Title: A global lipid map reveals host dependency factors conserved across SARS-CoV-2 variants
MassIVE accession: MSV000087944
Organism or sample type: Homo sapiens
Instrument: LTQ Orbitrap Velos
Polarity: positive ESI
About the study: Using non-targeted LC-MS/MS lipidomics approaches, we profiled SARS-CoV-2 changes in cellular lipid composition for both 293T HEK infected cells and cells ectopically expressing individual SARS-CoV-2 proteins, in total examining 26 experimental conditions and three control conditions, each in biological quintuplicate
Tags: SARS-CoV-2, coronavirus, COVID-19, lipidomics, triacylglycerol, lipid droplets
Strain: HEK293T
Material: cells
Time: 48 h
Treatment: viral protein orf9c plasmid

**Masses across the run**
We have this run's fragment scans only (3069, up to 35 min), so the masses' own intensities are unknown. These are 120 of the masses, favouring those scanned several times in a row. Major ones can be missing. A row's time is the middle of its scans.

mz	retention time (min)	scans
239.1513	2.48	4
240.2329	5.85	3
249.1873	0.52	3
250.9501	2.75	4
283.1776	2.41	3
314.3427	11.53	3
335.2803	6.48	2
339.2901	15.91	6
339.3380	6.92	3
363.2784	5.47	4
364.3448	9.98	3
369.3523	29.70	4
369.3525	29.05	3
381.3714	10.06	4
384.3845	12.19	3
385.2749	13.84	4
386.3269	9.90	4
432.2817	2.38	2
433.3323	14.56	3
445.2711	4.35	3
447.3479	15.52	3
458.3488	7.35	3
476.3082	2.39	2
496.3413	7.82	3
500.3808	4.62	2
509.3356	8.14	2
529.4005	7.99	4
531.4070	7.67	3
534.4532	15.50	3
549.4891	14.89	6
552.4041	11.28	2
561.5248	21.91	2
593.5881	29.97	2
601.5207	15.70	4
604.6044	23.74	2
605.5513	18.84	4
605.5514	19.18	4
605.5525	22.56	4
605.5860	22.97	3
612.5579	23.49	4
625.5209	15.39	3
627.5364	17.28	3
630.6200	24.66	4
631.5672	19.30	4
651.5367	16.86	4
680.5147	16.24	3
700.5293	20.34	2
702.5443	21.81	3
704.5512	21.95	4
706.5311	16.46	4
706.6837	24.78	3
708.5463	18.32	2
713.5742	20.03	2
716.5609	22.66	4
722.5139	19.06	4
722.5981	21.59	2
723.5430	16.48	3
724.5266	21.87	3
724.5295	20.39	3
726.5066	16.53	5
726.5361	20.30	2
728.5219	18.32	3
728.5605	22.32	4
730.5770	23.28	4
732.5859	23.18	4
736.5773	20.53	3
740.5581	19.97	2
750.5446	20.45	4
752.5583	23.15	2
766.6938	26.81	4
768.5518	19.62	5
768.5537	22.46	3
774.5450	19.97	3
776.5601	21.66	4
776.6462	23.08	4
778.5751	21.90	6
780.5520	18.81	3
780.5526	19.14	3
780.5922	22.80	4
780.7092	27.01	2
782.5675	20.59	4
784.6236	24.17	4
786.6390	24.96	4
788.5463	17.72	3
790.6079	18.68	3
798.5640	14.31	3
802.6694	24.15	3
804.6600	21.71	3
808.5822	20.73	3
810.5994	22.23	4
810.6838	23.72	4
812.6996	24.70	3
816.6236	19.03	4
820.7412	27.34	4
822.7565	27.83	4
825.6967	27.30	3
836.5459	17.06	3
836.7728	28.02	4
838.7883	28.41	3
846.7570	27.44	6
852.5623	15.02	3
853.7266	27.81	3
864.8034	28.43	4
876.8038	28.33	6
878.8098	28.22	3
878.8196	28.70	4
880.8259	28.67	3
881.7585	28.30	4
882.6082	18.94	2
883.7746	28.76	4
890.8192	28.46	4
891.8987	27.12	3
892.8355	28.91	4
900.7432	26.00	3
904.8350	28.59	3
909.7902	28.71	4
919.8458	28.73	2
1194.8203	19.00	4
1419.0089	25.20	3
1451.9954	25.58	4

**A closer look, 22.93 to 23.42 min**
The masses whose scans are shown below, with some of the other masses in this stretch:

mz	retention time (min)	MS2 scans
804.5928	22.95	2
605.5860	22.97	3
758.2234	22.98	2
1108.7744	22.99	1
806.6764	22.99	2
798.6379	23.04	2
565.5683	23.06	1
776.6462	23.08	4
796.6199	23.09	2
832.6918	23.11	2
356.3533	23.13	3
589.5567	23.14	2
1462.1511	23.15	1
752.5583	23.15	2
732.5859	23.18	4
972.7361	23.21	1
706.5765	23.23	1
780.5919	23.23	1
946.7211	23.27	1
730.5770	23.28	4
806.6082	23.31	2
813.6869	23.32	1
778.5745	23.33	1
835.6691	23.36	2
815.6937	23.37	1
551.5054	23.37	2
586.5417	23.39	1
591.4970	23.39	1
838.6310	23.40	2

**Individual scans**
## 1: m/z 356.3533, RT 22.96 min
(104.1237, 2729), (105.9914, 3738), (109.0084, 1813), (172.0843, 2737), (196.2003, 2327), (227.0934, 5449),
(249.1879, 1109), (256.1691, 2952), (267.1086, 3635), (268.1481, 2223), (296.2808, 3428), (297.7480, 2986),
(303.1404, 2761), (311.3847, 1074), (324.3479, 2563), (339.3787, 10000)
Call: The ion is C22H46NO2+. Much of the strong signal is not assigned to this ion.

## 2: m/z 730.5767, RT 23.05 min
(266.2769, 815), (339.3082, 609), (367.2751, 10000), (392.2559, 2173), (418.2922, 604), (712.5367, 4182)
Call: Tentative composition C41H81NO7P+. This scan alone may not settle the call.

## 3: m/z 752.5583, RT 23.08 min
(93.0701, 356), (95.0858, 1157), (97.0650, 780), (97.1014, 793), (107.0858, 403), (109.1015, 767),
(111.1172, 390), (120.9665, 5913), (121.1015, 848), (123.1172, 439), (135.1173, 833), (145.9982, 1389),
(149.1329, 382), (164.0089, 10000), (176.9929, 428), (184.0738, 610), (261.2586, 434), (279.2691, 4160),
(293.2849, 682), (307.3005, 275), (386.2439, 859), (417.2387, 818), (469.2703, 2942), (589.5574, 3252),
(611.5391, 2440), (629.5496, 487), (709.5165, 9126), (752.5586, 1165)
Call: Tentative composition C41H80NNaO7P+. Estimated probability 0.90. Class: Glycerophospholipids. This scan alone may not settle the call.

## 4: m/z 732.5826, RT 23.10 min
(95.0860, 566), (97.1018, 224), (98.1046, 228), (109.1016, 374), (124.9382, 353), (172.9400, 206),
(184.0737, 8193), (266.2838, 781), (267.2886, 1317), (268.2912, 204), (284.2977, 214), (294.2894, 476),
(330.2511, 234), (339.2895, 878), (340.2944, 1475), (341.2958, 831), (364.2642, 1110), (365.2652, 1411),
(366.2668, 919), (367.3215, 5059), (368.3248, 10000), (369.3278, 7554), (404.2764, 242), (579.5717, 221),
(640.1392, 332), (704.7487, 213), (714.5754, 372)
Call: Tentative composition C41H81NO7P+. The selected precursor is its M+2 isotope peak. Estimated probability 0.83.

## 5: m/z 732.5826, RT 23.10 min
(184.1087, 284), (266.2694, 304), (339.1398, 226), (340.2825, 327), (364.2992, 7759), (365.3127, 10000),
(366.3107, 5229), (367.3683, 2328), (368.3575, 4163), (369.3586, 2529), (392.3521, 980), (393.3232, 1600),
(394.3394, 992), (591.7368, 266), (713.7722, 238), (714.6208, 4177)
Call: Tentative composition C41H81NO7P+. The selected precursor is its M+2 isotope peak.

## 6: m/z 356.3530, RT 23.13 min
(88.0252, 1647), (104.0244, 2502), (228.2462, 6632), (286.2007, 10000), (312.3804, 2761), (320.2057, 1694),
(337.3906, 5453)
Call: The ion is C22H46NO2+.

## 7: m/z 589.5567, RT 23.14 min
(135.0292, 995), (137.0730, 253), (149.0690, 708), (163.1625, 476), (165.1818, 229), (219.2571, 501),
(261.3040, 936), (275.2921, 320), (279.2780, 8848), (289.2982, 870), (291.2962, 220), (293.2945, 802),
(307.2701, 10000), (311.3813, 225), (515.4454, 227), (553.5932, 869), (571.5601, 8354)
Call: The ion is C39H73O3+. This scan alone may not settle the call. Much of the strong signal is not assigned to this ion.

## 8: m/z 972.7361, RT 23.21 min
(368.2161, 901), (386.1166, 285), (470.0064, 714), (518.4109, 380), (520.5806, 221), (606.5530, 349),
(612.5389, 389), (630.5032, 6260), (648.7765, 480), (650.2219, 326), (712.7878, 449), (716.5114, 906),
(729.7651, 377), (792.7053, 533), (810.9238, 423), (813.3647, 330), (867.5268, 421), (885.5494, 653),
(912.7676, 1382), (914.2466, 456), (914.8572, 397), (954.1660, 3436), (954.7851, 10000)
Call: Tentative composition C54H102NO13+. This scan alone may not settle the call.

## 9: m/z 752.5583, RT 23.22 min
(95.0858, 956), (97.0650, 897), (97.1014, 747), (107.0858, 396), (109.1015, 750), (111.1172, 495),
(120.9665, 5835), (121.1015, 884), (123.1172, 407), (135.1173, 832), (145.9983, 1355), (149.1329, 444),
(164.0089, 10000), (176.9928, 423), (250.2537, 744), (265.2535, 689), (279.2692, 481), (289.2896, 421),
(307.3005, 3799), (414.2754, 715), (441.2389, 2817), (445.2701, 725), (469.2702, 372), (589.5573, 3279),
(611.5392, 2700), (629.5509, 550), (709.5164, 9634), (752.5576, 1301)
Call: Ion C41H80NNaO7P+, likely [M+Na]+ of C41H80NO7P; structure open. Estimated probability 0.78. Class: Glycerophospholipids. This scan alone may not settle the call.

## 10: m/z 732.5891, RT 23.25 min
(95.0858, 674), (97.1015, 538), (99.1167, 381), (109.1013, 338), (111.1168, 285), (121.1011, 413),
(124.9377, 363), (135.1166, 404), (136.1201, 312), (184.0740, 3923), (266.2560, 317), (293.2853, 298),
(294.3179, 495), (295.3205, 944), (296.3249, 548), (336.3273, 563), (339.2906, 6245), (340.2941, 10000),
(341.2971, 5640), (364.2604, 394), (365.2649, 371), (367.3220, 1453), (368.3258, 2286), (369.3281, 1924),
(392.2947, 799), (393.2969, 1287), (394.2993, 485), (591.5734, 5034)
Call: Fragments: 591.5734 C39H75O3+, 367.3220 C23H43O3+, 339.2906 C21H39O3+, 184.0740 C5H15NO4P+. Tentative composition C41H83NO7P+. Estimated probability 0.81. Class: Glycerophospholipids.

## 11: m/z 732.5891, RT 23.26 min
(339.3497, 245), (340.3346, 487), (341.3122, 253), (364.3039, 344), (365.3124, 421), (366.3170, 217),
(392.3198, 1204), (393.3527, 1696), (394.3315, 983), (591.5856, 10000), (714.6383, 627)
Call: Tentative composition C41H83NO7P+. This scan alone may not settle the call.

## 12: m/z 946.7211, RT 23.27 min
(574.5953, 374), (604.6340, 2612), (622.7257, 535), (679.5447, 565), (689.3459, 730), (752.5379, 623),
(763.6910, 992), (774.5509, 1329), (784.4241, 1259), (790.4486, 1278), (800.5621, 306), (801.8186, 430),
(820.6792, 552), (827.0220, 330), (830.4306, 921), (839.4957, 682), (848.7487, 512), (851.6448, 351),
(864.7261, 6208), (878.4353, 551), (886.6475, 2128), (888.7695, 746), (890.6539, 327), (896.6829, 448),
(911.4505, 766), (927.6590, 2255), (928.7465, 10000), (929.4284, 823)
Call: Tentative composition C52H100NO13+. This scan alone may not settle the call.

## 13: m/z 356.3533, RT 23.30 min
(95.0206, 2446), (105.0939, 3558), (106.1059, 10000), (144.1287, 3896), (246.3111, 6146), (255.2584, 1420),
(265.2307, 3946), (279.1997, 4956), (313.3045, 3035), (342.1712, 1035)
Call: Tentative composition C22H46NO2+.

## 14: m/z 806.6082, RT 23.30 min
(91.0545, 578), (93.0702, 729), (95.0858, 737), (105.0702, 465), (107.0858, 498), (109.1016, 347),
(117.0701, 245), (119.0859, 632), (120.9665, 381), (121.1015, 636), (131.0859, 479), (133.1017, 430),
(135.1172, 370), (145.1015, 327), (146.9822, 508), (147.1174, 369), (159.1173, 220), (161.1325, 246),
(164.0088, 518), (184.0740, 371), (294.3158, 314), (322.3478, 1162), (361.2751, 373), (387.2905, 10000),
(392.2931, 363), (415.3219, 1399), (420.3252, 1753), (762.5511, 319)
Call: Fragment formulas: 420.3252 C22H47NO4P+, 415.3219 C27H43O3+, 387.2905 C25H39O3+, 322.3478 C22H44N+, 95.0858 C7H11+, 93.0702 C7H9+. The ion is C47H85NO7P+. Estimated probability 0.99. Class: Glycerophospholipids.

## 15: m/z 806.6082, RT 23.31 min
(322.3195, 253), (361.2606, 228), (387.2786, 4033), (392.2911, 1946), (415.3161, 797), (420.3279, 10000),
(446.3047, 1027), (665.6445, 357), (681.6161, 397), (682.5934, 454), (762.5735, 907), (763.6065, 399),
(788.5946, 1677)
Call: Tentative composition C47H85NO7P+. This scan alone may not settle the call. Estimated probability 0.69.

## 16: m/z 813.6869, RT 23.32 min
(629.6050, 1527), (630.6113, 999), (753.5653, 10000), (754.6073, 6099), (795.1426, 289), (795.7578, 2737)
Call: Tentative composition C47H94N2O6P+. This scan alone may not settle the call. Much of the strong signal is not assigned to this ion.

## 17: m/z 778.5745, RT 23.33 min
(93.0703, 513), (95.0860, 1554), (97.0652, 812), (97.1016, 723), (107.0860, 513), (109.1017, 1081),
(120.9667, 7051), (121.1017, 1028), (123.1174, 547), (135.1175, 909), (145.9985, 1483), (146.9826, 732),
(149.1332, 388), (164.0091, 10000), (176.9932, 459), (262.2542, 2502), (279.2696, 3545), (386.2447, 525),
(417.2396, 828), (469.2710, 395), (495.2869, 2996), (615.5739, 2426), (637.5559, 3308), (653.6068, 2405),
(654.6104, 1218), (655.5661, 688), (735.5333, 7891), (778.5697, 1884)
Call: Assigned ions: 735.5333 C41H77NaO7P+, 279.2696 C19H35O+, 164.0091 C2H8NNaO4P+. Ion C43H82NNaO7P+, likely [M+Na]+ of C43H82NO7P; structure open. Estimated probability 0.78. Class: Glycerophospholipids.

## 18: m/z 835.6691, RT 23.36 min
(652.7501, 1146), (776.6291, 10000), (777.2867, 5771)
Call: Likely the lipid SM 42:2;O2 (C47H93N2O6P, [M+Na]+). This scan alone may not settle the call. Estimated probability 0.89.

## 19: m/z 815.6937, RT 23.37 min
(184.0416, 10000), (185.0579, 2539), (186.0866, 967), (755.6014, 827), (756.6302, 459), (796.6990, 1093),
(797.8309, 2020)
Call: Tentative composition C47H94N2O6P+. The selected precursor is its M+2 isotope peak.

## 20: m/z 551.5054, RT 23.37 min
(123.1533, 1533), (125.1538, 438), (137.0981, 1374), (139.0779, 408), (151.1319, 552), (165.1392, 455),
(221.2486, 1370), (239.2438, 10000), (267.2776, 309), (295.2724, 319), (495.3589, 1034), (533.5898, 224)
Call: The ion is C35H67O4+. This scan alone may not settle the call.

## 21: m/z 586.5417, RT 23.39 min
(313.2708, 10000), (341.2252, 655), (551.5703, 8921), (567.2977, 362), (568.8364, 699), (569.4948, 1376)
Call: The ion is C35H72NO5+. This scan alone may not settle the call. Much of the strong signal is not assigned to this ion.

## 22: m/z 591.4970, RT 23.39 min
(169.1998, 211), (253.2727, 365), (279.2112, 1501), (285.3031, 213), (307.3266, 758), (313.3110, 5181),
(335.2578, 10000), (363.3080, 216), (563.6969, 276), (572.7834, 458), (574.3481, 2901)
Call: Tentative composition C35H68NaO5+. This ion alone may not settle the call.

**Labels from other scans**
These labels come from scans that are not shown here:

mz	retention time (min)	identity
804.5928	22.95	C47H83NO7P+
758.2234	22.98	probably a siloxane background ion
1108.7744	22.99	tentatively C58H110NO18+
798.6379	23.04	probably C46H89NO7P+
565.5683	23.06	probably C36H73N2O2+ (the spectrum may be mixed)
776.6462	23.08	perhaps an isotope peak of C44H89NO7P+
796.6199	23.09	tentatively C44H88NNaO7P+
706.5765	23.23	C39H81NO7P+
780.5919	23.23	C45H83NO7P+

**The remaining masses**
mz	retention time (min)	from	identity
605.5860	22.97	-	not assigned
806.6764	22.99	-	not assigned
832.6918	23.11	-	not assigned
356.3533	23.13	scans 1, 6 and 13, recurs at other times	probably C22H46NO2+ (the spectrum may be mixed) (perhaps background, or a peak's tail)
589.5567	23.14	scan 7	probably C39H73O3+ (the spectrum may be mixed)
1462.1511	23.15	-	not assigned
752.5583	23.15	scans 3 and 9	probably C41H80NO7P [M+Na]+
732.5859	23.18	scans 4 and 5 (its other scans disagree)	perhaps an isotope peak of C41H81NO7P+
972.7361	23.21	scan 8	tentatively C54H102NO13+
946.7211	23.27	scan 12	tentatively C52H100NO13+
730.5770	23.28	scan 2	tentatively C41H81NO7P+
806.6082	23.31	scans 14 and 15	C47H85NO7P+
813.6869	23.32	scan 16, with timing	probably [M+H]+ of the molecule that gives 835.6691 (likely SM 42:2;O2)
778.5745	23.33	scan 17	probably C43H82NO7P [M+Na]+
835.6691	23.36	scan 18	likely SM 42:2;O2, C47H93N2O6P [M+Na]+
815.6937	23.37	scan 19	perhaps an isotope peak of C47H94N2O6P+
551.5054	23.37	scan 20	probably C35H67O4+
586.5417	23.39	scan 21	probably C35H72NO5+ (the spectrum may be mixed)
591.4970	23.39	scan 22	tentatively C35H68NaO5+
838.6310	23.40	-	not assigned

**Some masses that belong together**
- At 23.36 min, 2 masses probably come from one molecule, likely SM 42:2;O2 (C47H93N2O6P): 835.6691 [M+Na]+ and 813.6869 [M+H]+.